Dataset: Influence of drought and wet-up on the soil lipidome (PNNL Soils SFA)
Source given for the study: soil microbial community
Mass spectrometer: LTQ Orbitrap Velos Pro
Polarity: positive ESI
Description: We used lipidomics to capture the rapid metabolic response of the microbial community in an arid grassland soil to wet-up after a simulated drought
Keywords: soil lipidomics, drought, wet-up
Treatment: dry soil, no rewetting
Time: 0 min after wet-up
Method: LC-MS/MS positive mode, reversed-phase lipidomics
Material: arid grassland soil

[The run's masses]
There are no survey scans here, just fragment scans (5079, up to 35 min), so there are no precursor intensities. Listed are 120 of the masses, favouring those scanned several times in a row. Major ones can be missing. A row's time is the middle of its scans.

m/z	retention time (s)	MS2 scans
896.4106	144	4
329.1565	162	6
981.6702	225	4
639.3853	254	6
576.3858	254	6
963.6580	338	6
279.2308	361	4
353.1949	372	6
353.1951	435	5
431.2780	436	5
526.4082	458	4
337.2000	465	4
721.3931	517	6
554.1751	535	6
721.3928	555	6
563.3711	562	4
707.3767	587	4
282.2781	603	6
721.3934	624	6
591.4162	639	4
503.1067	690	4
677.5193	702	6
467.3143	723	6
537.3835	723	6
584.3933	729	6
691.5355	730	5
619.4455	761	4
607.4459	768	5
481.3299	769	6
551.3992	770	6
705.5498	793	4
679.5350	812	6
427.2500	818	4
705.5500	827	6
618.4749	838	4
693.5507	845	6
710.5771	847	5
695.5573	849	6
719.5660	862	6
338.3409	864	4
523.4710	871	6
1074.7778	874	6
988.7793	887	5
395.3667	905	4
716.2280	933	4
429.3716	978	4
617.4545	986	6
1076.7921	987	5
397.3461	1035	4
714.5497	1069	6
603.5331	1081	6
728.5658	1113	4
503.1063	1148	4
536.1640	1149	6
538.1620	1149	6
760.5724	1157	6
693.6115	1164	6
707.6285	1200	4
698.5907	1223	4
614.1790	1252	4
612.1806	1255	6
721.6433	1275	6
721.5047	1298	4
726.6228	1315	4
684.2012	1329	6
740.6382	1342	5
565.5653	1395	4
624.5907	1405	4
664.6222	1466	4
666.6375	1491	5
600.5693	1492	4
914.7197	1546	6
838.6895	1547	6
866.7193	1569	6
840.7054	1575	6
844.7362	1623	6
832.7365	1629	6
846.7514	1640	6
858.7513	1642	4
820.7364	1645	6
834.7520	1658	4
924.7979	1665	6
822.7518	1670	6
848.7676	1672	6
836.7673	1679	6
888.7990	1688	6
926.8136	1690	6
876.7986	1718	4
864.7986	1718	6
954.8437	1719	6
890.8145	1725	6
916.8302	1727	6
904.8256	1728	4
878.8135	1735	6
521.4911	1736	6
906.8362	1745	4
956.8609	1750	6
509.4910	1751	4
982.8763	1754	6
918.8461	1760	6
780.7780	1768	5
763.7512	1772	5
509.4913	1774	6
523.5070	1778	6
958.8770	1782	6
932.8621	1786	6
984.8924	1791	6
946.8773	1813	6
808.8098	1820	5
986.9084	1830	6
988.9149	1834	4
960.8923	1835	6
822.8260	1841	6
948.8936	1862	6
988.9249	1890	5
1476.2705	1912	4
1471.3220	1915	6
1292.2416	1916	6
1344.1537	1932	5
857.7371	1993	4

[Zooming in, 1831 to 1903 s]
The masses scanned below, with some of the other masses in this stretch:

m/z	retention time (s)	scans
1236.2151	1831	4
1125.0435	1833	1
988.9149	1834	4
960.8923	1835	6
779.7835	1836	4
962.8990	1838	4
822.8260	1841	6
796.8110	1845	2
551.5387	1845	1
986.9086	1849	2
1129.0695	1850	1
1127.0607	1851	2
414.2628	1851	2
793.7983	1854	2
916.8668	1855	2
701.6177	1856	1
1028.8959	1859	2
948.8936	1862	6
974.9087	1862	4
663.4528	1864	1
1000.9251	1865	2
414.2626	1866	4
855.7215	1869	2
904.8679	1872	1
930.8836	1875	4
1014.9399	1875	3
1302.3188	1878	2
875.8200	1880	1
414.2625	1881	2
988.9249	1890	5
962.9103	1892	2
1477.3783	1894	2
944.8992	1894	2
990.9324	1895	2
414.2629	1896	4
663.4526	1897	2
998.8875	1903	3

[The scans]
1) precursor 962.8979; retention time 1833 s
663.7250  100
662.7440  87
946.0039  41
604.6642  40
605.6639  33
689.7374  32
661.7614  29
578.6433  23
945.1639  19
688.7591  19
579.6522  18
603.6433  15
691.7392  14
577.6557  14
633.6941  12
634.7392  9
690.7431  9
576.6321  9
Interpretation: Tentative composition C61H118NO6+. What was isolated is the M+2 isotope of that ion.

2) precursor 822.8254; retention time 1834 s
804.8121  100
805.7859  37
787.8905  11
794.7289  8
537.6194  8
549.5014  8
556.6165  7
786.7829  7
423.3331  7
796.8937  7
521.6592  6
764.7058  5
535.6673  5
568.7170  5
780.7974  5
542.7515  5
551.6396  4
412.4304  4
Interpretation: Likely the lipid Cer 53:0;O3 (C53H107NO4, [M+H]+). Estimated probability 0.74.

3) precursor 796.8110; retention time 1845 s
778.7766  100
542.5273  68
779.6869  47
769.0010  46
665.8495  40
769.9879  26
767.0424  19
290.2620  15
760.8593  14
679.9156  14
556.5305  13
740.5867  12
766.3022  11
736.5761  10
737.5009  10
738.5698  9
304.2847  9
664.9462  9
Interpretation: Tentative composition C51H106NO4+. Another ion of the same compound would help confirm this.

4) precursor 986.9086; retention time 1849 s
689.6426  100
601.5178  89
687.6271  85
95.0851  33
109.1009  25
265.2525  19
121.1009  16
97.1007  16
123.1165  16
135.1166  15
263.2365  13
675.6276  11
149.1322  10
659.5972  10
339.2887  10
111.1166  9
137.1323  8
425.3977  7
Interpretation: Lipid: TG 60:3 (C63H116O6, [M+NH4]+). Sum composition; the individual chains are not resolved.

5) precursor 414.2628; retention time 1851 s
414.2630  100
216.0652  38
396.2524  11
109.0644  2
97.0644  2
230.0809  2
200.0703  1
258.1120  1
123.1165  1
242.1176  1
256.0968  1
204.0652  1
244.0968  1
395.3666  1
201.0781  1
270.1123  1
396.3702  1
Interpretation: C25H36NO4+; most likely C25H35NO4 as [M+H]+. No structure assigned. Estimated probability 0.99.
Candidates for C25H35NO4 [M+H]+, with the chance of each: CCC(C)CC(C)CCC1CCCC(c2c(O)c(-c3ccc(O)cc3)c[nH]c2=O)O1 (0.21) | CCC(C)CC(C)CCC1CCCC(c2c(O)c(-c3ccccc3)cn(O)c2=O)O1 (in silico) (0.04) | not listed (0.75)

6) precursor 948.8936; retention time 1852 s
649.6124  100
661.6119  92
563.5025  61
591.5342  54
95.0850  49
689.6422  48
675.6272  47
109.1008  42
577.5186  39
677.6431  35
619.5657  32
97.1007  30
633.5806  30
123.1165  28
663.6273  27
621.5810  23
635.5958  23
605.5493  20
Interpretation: triacylglycerol; TG 57:1; C60H114O6; [M+NH4]+. Sum composition; the individual chains are not resolved.

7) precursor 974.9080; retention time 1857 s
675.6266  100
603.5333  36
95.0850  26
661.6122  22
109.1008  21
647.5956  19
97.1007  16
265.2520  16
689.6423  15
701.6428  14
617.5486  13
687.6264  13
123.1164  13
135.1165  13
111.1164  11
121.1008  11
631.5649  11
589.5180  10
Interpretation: [M+NH4]+ of TG 59:2, C62H116O6 (rule-based lipid annotation).

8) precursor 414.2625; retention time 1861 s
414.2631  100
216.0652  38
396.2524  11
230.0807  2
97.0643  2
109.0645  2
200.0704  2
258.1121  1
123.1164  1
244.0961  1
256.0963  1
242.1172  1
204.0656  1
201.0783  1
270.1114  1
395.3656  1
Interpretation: Fragments: 396.2524 C25H34NO3+, 230.0807 C13H12NO3+, 216.0652 C12H10NO3+, 200.0704 C12H10NO2+, 109.0645 C7H9O+, 97.0643 C6H9O+. C25H36NO4+; most likely C25H35NO4 as [M+H]+. No structure assigned. Estimated probability 0.99.
Candidates for C25H35NO4 [M+H]+, with the chance of each: CCC(C)CC(C)CCC1CCCC(c2c(O)c(-c3ccc(O)cc3)c[nH]c2=O)O1 (0.21) | CCC(C)CC(C)CCC1CCCC(c2c(O)c(-c3ccccc3)cn(O)c2=O)O1 (in silico) (0.04) | not listed (0.75)

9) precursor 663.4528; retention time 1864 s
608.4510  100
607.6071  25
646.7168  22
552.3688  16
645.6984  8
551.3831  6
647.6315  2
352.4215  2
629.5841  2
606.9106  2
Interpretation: The ion is C42H64O4P+. A better scan would help confirm this. Much of the strong signal is not assigned to this ion.

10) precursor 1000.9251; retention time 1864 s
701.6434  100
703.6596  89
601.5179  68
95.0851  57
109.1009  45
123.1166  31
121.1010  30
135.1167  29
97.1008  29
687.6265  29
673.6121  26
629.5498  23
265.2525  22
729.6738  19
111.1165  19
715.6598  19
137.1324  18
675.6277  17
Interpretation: [M+NH4]+ of TG 61:3, C64H118O6 (rule-based lipid annotation). Sum composition; the individual chains are not resolved.

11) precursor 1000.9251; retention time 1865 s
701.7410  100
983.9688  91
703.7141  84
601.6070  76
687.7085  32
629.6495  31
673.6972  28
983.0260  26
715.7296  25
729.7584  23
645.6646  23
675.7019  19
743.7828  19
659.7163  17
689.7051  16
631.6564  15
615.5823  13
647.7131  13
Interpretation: Assigned product ions: 715.7296 C49H95O2+, 675.7019 C46H91O2+. Tentative composition C64H122NO6+.

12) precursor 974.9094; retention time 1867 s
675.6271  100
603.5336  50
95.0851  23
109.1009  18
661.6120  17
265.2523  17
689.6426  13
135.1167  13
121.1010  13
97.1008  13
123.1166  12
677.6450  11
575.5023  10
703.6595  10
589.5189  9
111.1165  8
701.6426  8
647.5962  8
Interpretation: Assigned ions: 675.6271 C44H83O4+, 603.5336 C39H71O4+, 109.1009 C8H13+, 95.0851 C7H11+. Lipid: TG 59:2 (C62H116O6, [M+NH4]+).

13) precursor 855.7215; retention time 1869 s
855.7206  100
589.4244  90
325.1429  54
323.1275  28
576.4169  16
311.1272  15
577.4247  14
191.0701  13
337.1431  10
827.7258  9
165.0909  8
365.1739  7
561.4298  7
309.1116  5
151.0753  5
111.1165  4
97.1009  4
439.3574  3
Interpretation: Low-mass fragments fit 165.0909 C10H13O2+, 151.0753 C9H11O2+. No formula scored well. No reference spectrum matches.

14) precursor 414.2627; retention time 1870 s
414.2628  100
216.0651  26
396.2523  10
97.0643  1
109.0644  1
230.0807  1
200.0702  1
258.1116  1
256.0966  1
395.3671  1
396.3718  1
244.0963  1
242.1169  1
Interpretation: Fragment formulas: 396.2523 C25H34NO3+, 216.0651 C12H10NO3+. C25H36NO4+; most likely C25H35NO4 as [M+H]+. No structure assigned. Estimated probability 0.99.
Candidates for C25H35NO4 [M+H]+, with the chance of each: CCC(C)CC(C)CCC1CCCC(c2c(O)c(-c3ccc(O)cc3)c[nH]c2=O)O1 (0.21) | CCC(C)CC(C)CCC1CCCC(c2c(O)c(-c3ccccc3)cn(O)c2=O)O1 (in silico) (0.04) | not listed (0.75)

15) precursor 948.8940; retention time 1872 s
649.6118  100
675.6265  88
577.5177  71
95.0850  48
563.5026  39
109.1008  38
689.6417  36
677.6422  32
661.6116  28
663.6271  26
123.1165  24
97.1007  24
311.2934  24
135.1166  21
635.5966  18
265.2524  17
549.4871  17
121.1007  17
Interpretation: Level 3: TG 57:1 | C60H114O6 | [M+NH4]+. Sum composition; the individual chains are not resolved.

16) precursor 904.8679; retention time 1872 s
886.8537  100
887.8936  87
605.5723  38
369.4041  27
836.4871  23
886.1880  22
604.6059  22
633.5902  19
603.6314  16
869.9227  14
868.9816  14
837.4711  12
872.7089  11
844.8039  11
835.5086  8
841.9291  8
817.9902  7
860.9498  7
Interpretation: C58H114NO5+; most likely C58H113NO5 as [M+H]+. No structure assigned.

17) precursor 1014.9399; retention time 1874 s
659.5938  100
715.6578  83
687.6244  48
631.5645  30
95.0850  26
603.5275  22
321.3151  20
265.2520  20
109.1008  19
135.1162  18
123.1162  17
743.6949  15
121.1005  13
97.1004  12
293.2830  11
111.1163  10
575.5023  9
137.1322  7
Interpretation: Level 3: TG 62:3 | C65H120O6 | [M+NH4]+.

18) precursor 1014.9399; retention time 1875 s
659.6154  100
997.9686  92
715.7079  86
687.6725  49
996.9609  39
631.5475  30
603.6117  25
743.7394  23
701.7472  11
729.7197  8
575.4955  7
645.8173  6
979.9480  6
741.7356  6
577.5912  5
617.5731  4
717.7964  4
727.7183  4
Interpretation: Peaks explained: 659.6154 C40H83O6+, 577.5912 C39H77O2+. Tentative composition C65H124NO6+.

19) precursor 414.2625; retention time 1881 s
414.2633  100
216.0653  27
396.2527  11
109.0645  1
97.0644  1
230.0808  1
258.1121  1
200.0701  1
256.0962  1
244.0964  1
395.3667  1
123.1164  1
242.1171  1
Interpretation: Peaks explained: 396.2527 C25H34NO3+, 216.0653 C12H10NO3+, 109.0645 C7H9O+, 97.0644 C6H9O+. C25H36NO4+; most likely C25H35NO4 as [M+H]+. No structure assigned. Estimated probability 0.99.
Candidates for C25H35NO4 [M+H]+, with the chance of each: CCC(C)CC(C)CCC1CCCC(c2c(O)c(-c3ccc(O)cc3)c[nH]c2=O)O1 (0.21) | CCC(C)CC(C)CCC1CCCC(c2c(O)c(-c3ccccc3)cn(O)c2=O)O1 (in silico) (0.04) | not listed (0.75)

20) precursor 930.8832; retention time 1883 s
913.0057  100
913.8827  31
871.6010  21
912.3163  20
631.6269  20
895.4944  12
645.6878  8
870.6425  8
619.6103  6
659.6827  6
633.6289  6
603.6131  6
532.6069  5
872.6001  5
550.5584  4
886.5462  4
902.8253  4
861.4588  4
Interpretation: Tentative composition C60H116NO5+.

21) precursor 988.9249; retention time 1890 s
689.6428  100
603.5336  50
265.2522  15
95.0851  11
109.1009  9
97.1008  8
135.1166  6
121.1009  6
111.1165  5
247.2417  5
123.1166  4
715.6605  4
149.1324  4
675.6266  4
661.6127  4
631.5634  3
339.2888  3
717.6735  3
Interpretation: Assigned product ions: 689.6428 C45H85O4+, 603.5336 C39H71O4+, 265.2522 C18H33O+. triacylglycerol; TG 60:2; C63H118O6; [M+NH4]+. Only the total of carbons and double bonds is known.

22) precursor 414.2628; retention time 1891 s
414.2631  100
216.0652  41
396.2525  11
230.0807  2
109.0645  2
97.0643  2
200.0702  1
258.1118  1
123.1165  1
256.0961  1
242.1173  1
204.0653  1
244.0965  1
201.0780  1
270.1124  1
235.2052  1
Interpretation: Assigned product ions: 396.2525 C25H34NO3+, 230.0807 C13H12NO3+, 216.0652 C12H10NO3+. C25H36NO4+; most likely C25H35NO4 as [M+H]+. No structure assigned. Estimated probability 0.99.
Candidates for C25H35NO4 [M+H]+, with the chance of each: CCC(C)CC(C)CCC1CCCC(c2c(O)c(-c3ccc(O)cc3)c[nH]c2=O)O1 (0.21) | CCC(C)CC(C)CCC1CCCC(c2c(O)c(-c3ccccc3)cn(O)c2=O)O1 (in silico) (0.04) | not listed (0.75)

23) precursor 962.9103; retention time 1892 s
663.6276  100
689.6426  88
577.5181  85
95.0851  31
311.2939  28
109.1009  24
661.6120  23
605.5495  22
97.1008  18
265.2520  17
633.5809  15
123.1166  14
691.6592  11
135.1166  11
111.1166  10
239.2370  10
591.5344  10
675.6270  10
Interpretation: Lipid: TG 58:1 (C61H116O6, [M+NH4]+).

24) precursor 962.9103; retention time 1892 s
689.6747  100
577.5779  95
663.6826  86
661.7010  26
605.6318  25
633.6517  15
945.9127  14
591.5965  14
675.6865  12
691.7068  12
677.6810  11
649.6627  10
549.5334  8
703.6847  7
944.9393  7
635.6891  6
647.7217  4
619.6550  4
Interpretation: Tentative composition C61H120NO6+. A better scan would help confirm this.

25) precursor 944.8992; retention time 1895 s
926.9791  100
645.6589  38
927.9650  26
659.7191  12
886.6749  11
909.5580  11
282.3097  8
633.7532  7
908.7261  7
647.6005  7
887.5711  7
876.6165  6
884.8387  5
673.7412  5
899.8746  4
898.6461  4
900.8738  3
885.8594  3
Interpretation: Tentative composition C61H118NO5+. A better scan would help confirm this.

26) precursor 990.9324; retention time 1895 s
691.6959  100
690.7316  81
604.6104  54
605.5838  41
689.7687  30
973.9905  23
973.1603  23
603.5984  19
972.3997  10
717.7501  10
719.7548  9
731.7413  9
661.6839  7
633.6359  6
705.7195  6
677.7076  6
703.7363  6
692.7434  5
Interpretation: Tentative composition C63H122NO6+. What was isolated is the M+2 isotope of that ion.

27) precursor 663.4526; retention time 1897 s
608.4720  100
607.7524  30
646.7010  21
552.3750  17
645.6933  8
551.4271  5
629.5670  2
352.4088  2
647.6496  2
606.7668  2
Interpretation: The ion is C42H64O4P+. A better scan would help confirm this. Much of the strong signal is not assigned to this ion.

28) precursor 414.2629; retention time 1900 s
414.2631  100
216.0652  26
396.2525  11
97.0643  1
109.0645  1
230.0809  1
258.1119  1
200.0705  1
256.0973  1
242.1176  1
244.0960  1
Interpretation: C25H36NO4+; most likely C25H35NO4 as [M+H]+. No structure assigned. Estimated probability 0.99.
Candidates for C25H35NO4 [M+H]+, with the chance of each: CCC(C)CC(C)CCC1CCCC(c2c(O)c(-c3ccc(O)cc3)c[nH]c2=O)O1 (0.21) | CCC(C)CC(C)CCC1CCCC(c2c(O)c(-c3ccccc3)cn(O)c2=O)O1 (in silico) (0.04) | not listed (0.75)

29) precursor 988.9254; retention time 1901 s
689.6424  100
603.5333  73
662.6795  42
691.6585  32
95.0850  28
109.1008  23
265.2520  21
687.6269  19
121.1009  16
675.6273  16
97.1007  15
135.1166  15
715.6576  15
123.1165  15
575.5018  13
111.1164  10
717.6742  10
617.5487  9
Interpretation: The ion is C63H122NO6+. Estimated probability 1.00. Likely class: Glycerolipids.

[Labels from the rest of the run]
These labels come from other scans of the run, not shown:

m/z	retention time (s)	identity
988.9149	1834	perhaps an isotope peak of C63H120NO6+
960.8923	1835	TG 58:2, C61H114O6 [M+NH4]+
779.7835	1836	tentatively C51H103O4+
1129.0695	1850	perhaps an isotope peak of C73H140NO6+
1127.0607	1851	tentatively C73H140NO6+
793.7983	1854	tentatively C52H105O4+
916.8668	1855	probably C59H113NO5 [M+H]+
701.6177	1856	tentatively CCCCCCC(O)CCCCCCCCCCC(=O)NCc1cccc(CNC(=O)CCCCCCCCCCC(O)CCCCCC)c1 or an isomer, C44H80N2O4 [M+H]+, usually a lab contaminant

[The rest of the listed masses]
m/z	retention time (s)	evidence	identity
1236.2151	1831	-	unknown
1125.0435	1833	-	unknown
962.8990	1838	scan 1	perhaps an isotope peak of C61H118NO6+
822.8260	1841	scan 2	likely Cer 53:0;O3, C53H107NO4 [M+H]+
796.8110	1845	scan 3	tentatively C51H106NO4+
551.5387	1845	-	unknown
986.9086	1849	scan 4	TG 60:3, C63H116O6 [M+NH4]+
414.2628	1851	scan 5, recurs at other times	probably C25H35NO4 [M+H]+ (perhaps background, or a peak's tail)
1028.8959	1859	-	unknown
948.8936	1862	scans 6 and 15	TG 57:1, C60H114O6 [M+NH4]+
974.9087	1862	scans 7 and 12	TG 59:2, C62H116O6 [M+NH4]+
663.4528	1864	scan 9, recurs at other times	probably C42H64O4P+ (the spectrum may be mixed) (perhaps background, or a peak's tail)
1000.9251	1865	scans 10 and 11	TG 61:3, C64H118O6 [M+NH4]+
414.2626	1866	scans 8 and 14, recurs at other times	probably C25H35NO4 [M+H]+ (perhaps background, or a peak's tail)
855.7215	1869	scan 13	unknown
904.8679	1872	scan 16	probably C58H113NO5 [M+H]+
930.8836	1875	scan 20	tentatively C60H116NO5+
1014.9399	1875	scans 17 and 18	TG 62:3, C65H120O6 [M+NH4]+
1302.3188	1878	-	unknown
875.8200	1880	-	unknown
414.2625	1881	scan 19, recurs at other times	probably C25H35NO4 [M+H]+ (perhaps background, or a peak's tail)
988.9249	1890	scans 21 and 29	TG 60:2, C63H118O6 [M+NH4]+
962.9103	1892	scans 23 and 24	TG 58:1, C61H116O6 [M+NH4]+
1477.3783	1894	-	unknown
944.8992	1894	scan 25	tentatively C61H118NO5+
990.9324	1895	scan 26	perhaps an isotope peak of C63H122NO6+
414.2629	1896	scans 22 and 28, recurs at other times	probably C25H35NO4 [M+H]+ (perhaps background, or a peak's tail)
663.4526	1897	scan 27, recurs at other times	probably C42H64O4P+ (the spectrum may be mixed) (perhaps background, or a peak's tail)
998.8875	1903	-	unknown